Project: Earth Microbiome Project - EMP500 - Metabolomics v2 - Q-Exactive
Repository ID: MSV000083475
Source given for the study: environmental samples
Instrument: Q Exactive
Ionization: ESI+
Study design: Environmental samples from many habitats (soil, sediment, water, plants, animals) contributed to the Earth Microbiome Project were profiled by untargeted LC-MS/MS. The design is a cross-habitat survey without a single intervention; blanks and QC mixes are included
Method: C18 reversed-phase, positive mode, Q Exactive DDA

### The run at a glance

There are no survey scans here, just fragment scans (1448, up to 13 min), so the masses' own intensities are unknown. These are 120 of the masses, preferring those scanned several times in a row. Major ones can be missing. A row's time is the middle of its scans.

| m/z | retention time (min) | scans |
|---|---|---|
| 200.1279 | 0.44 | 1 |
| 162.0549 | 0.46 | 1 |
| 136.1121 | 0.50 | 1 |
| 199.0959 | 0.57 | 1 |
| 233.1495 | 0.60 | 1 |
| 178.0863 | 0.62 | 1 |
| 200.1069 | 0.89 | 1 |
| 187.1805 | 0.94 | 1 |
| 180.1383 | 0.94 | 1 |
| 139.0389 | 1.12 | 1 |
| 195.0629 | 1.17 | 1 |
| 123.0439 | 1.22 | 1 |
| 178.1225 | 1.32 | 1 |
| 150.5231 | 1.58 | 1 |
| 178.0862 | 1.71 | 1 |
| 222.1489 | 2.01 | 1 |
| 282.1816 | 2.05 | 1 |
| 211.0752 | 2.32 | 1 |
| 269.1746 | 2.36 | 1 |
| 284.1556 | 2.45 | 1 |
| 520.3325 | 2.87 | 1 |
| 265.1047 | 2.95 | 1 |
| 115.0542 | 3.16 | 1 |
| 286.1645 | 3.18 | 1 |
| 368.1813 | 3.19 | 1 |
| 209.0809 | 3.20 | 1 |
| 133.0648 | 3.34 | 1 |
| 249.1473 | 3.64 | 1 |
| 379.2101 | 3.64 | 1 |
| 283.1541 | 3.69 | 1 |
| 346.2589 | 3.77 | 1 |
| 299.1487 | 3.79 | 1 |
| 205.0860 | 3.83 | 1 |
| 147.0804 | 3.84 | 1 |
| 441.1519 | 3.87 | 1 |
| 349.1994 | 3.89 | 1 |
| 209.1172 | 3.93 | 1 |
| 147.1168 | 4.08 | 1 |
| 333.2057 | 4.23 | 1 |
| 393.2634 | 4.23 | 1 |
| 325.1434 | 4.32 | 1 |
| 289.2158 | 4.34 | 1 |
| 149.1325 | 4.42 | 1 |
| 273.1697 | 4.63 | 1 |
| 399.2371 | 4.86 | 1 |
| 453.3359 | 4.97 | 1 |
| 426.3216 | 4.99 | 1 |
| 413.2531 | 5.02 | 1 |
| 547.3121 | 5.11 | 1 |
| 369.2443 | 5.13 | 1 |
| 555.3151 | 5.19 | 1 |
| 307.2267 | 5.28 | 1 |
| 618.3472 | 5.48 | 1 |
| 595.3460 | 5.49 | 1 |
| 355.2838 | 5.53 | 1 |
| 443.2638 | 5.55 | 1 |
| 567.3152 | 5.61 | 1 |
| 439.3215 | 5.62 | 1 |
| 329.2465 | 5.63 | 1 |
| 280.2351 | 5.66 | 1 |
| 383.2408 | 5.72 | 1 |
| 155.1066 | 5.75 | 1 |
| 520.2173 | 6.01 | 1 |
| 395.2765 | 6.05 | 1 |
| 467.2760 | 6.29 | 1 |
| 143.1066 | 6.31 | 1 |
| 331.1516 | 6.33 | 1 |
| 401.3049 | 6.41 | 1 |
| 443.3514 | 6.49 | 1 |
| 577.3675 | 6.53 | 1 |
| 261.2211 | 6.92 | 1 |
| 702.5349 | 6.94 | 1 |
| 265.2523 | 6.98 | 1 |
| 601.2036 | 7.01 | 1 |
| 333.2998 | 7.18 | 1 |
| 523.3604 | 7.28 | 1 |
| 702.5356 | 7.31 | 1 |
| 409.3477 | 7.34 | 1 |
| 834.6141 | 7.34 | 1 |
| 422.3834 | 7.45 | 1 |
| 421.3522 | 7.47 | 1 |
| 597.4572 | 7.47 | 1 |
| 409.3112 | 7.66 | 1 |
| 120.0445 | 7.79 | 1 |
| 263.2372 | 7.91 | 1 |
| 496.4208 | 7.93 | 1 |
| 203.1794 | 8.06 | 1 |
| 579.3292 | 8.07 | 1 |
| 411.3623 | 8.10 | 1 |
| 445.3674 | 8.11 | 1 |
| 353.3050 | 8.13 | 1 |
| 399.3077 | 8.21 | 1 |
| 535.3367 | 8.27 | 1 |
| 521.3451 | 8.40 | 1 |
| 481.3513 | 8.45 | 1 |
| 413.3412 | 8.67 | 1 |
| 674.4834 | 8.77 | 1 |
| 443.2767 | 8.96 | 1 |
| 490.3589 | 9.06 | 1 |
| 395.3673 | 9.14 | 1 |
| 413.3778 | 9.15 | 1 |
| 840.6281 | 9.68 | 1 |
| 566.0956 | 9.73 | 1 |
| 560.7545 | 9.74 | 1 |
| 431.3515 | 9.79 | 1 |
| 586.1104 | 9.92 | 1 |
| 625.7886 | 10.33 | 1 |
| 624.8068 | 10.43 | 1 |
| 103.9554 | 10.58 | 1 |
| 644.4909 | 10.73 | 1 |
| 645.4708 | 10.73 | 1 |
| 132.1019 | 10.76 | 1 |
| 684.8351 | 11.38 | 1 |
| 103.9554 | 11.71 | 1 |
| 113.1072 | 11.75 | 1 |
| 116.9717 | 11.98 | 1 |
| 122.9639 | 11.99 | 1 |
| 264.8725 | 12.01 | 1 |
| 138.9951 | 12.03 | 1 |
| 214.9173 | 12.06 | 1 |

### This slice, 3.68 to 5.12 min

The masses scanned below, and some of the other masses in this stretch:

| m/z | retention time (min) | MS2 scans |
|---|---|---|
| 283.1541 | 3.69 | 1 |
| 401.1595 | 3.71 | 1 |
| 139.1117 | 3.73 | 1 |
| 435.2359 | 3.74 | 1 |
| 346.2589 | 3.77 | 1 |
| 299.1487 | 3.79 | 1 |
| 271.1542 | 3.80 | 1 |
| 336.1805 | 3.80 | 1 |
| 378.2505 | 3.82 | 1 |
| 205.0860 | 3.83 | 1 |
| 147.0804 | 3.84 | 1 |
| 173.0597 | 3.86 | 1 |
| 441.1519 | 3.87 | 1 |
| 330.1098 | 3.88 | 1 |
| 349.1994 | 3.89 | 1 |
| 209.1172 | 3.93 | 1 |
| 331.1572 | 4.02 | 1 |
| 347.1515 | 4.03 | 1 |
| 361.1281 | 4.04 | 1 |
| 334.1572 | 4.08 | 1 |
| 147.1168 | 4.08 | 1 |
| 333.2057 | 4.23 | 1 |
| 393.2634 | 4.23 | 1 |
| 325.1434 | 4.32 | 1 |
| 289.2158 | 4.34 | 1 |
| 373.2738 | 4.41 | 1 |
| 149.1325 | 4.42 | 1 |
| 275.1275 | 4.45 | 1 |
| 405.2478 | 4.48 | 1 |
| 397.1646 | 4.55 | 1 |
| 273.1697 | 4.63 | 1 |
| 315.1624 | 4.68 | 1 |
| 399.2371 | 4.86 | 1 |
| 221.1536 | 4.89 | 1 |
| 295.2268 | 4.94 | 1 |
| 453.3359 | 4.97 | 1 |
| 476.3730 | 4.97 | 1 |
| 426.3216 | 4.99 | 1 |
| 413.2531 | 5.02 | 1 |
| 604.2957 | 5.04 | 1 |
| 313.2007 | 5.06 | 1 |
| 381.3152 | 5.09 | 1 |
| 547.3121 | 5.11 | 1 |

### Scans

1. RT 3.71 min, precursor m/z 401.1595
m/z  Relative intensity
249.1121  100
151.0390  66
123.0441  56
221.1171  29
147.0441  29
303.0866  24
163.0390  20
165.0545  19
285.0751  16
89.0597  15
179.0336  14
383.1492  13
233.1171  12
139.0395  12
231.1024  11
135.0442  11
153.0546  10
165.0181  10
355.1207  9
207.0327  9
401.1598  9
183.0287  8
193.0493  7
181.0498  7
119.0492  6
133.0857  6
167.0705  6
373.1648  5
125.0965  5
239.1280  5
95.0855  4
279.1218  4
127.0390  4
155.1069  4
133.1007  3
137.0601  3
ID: C22H25O7+; most likely C22H24O7 as [M+H]+. No structure assigned. (p = 0.92).
Structure candidates for C22H24O7 [M+H]+, most likely first: CCCCCC1C(=O)Oc2cc(O)c3c(c21)OC(c1ccc(O)c(O)c1)C(O)C3 0.49; none of these 0.51

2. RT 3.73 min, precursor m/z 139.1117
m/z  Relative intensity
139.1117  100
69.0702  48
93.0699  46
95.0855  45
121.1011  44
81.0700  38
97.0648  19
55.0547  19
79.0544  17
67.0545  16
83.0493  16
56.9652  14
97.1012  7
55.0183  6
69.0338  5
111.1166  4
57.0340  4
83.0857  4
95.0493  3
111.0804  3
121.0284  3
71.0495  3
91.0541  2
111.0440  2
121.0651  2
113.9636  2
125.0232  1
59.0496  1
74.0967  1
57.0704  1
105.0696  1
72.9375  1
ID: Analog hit: 10-Hydroxydecanoic acid | O=C(O)CCCCCCCCCO | [M+H-2H2O]+ | delta -14.0157 | -CH2. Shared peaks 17, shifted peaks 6. That gives C9H15O+. The scaffold is a hypothesis.

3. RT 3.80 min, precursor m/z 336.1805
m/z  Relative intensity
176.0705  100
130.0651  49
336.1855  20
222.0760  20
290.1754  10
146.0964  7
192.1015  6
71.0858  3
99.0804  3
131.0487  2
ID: C18H26NO5+; most likely C18H25NO5 as [M+H]+. No structure assigned. (p = 0.99).
Structure candidates for C18H25NO5 [M+H]+, most likely first: CCCCCC(=O)CC(NC(Cc1ccccc1)C(=O)O)C(=O)O (in silico) 0.17; none of these 0.83

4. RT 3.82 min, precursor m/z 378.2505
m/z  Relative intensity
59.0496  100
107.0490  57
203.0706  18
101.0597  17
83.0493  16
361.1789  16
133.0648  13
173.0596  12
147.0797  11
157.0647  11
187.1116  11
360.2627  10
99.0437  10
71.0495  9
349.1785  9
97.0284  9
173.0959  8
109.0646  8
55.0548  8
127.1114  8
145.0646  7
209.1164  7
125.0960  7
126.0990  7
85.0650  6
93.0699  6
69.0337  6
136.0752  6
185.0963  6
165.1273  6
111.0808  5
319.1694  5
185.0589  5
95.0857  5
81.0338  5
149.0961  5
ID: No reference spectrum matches. Formula: undetermined. By mass alone: 107.0490 C7H7O+, 101.0597 C5H9O2+, 99.0437 C5H7O2+, 83.0493 C5H7O+, 71.0495 C4H7O+.

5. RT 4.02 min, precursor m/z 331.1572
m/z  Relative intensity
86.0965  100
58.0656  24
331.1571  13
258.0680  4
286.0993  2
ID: C19H24ClN2O+; most likely C19H23ClN2O as [M+H]+. No structure assigned. (p = 0.91).
Structure candidates for C19H23ClN2O [M+H]+, most likely first: 8-Hydroxyclomipramine, CN(C)CCCN1c2ccc(O)cc2CCc2ccc(Cl)cc21 0.25; CN(C)CCCN1c2ccccc2CCc2cc(O)c(Cl)cc21 0.11; CN(C)CCCN1c2ccccc2CCc2c1ccc(O)c2Cl (in silico) 0.04; CN(C)CCCN1c2ccccc2CCc2ccc(Cl)c(O)c21 (in silico) 0.03; CN(C)CCCN1c2cc(Cl)ccc2CCc2cccc(O)c21 (in silico) 0.03; none of these 0.54

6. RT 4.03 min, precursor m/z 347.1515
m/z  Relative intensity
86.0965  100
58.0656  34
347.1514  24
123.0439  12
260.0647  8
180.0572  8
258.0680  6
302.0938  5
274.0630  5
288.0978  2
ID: Tentative composition C19H24ClN2O2+. (p = 0.60).
Structure candidates for C19H23ClN2O2 [M+H]+, most likely first: CCN(CC)CC(=O)Nc1ccc(Cl)cc1C(O)c1ccccc1 0.13; CN(C)CCCN1c2cc(Cl)ccc2CC(O)c2cc(O)ccc21 (in silico) 0.03; none of these 0.84

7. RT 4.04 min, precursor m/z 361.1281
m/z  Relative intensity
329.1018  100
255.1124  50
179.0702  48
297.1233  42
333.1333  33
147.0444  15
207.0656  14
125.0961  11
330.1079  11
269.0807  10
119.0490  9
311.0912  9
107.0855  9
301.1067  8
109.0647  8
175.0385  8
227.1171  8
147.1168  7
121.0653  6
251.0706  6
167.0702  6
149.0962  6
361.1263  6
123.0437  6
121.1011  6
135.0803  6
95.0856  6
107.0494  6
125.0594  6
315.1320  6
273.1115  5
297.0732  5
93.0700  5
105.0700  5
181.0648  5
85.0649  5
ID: C19H21O7+; most likely C19H20O7 as [M+H]+. No structure assigned. (p = 0.72)

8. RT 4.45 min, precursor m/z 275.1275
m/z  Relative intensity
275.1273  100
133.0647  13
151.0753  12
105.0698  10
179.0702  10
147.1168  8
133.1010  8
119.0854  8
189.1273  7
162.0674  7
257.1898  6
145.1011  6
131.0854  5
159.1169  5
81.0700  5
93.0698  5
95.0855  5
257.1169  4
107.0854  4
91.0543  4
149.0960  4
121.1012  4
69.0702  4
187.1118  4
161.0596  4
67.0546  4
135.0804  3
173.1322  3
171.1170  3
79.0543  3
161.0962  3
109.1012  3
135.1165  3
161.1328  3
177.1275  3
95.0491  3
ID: Tentative composition C16H19O4+. (p = 0.82)

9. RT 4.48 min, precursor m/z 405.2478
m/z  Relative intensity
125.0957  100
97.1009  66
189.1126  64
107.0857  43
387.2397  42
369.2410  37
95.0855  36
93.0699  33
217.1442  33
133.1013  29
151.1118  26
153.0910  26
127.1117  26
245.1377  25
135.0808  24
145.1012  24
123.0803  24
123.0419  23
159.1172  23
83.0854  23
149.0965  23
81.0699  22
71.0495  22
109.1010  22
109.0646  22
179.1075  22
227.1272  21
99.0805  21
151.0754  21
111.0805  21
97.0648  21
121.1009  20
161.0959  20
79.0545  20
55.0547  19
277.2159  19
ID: C20H37O8+; most likely C20H36O8 as [M+H]+. No structure assigned. (p = 0.78)

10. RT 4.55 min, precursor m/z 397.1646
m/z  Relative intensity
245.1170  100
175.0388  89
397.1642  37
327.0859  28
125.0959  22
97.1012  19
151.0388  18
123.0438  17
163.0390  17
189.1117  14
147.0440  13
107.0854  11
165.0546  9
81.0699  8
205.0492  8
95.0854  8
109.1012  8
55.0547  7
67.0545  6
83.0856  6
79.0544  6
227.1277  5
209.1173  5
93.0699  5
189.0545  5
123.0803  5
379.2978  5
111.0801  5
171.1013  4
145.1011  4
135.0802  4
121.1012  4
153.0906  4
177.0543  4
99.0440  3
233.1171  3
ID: Tentative composition C23H25O6+. (p = 0.68)

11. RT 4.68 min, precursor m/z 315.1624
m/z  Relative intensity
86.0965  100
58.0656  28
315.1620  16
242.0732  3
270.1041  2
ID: [M+H]+ of C19H23ClN2: Clomipramine, CN(C)CCCN1c2ccccc2CCc2ccc(Cl)cc21. (p = 0.96).
Structure candidates for C19H23ClN2 [M+H]+, most likely first: Clomipramine, CN(C)CCCN1c2ccccc2CCc2ccc(Cl)cc21 0.96; none of these 0.04

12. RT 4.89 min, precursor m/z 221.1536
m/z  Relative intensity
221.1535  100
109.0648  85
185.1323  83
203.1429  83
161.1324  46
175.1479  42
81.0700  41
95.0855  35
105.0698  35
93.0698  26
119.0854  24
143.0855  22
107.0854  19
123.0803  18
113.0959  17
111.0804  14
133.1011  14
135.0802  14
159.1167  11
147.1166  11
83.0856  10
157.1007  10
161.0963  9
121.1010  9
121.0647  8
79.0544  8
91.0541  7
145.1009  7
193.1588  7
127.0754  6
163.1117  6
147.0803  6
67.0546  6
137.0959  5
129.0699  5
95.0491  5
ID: Level 3: related to the [M+H]+ ion of Valerenic acid, CC(=CC1CCC(C)C2CCC(C)=C12)C(=O)O, with -CH2 (-14.0157 Da). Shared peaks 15, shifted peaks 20. Formula C14H20O2, [M+H]+. Suggests one CH2 fewer (demethylated form or lower homolog). Treat the relationship as a lead only.

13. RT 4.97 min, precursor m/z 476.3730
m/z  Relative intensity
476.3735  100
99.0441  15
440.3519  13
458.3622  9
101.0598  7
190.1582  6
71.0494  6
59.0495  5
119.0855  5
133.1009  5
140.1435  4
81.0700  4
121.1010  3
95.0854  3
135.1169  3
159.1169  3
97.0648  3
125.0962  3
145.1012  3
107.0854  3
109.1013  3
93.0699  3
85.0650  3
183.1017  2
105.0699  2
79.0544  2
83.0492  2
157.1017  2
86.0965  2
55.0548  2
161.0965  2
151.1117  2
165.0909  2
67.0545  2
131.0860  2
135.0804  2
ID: Tentative composition C29H50NO4+. (p = 0.87)

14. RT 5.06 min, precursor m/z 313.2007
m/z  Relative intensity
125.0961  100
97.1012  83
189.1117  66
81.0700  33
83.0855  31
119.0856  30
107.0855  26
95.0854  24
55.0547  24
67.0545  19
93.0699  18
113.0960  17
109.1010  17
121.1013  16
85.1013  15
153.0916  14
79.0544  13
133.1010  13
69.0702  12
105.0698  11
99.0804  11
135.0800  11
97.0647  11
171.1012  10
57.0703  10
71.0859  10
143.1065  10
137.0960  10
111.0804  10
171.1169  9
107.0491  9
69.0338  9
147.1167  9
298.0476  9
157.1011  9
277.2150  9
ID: Tentative composition C17H29O5+. (p = 0.88)

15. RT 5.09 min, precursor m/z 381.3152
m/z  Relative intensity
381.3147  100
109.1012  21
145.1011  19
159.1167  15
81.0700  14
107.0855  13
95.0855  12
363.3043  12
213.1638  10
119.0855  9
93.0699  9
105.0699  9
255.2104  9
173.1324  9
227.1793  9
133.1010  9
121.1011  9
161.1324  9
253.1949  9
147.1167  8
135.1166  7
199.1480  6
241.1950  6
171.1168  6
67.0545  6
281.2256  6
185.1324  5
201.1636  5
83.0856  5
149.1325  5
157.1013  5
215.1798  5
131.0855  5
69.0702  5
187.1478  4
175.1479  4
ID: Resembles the [M+H-H2O]+ spectrum of 7alpha-Hydroxycholesterol (CC(C)CCCC(C)C1CCC2C3C(O)C=C4CC(O)CCC4(C)C3CCC12C, m/z 385.3465); the precursor differs by -H4. 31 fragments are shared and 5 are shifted. Ion formula C27H41O+. The link is tentative.

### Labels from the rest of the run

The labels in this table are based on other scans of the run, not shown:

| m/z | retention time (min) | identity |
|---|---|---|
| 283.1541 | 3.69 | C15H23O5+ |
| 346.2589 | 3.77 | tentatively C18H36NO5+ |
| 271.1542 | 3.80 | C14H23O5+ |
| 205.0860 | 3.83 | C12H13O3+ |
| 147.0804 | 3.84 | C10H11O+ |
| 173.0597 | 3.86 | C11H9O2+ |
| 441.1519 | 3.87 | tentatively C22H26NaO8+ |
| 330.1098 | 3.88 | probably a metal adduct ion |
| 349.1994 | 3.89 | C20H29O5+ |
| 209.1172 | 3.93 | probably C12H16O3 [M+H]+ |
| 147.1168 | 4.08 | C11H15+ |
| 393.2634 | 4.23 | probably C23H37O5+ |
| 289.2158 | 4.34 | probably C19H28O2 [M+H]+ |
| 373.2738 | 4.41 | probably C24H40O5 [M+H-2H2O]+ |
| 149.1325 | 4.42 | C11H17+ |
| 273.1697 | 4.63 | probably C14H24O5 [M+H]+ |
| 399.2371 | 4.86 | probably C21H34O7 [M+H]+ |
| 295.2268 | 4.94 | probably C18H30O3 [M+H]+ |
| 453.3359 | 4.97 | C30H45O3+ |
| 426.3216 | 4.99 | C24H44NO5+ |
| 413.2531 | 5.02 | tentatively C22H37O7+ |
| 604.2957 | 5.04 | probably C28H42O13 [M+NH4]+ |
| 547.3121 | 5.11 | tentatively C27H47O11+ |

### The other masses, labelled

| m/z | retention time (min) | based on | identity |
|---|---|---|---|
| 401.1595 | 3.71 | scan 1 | probably C22H24O7 [M+H]+ |
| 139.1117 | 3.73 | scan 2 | C9H15O+ |
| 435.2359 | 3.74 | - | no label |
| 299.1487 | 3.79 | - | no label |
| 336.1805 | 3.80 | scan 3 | probably C18H25NO5 [M+H]+ |
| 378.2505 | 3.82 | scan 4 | no label |
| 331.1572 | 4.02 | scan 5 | probably C19H23ClN2O [M+H]+ |
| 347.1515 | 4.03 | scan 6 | tentatively C19H24ClN2O2+ |
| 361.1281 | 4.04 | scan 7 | probably C19H20O7 [M+H]+ |
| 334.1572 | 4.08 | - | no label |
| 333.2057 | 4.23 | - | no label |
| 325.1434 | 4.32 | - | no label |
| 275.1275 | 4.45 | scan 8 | tentatively C16H19O4+ |
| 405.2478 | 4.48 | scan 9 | probably C20H36O8 [M+H]+ |
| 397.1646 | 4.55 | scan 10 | tentatively C23H25O6+ |
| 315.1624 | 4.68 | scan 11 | Clomipramine, C19H23ClN2 [M+H]+ |
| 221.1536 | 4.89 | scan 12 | probably C14H20O2 [M+H]+ |
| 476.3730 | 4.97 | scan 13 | tentatively C29H50NO4+ |
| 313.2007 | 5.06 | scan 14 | tentatively C17H29O5+ |
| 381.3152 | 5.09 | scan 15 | C27H41O+ |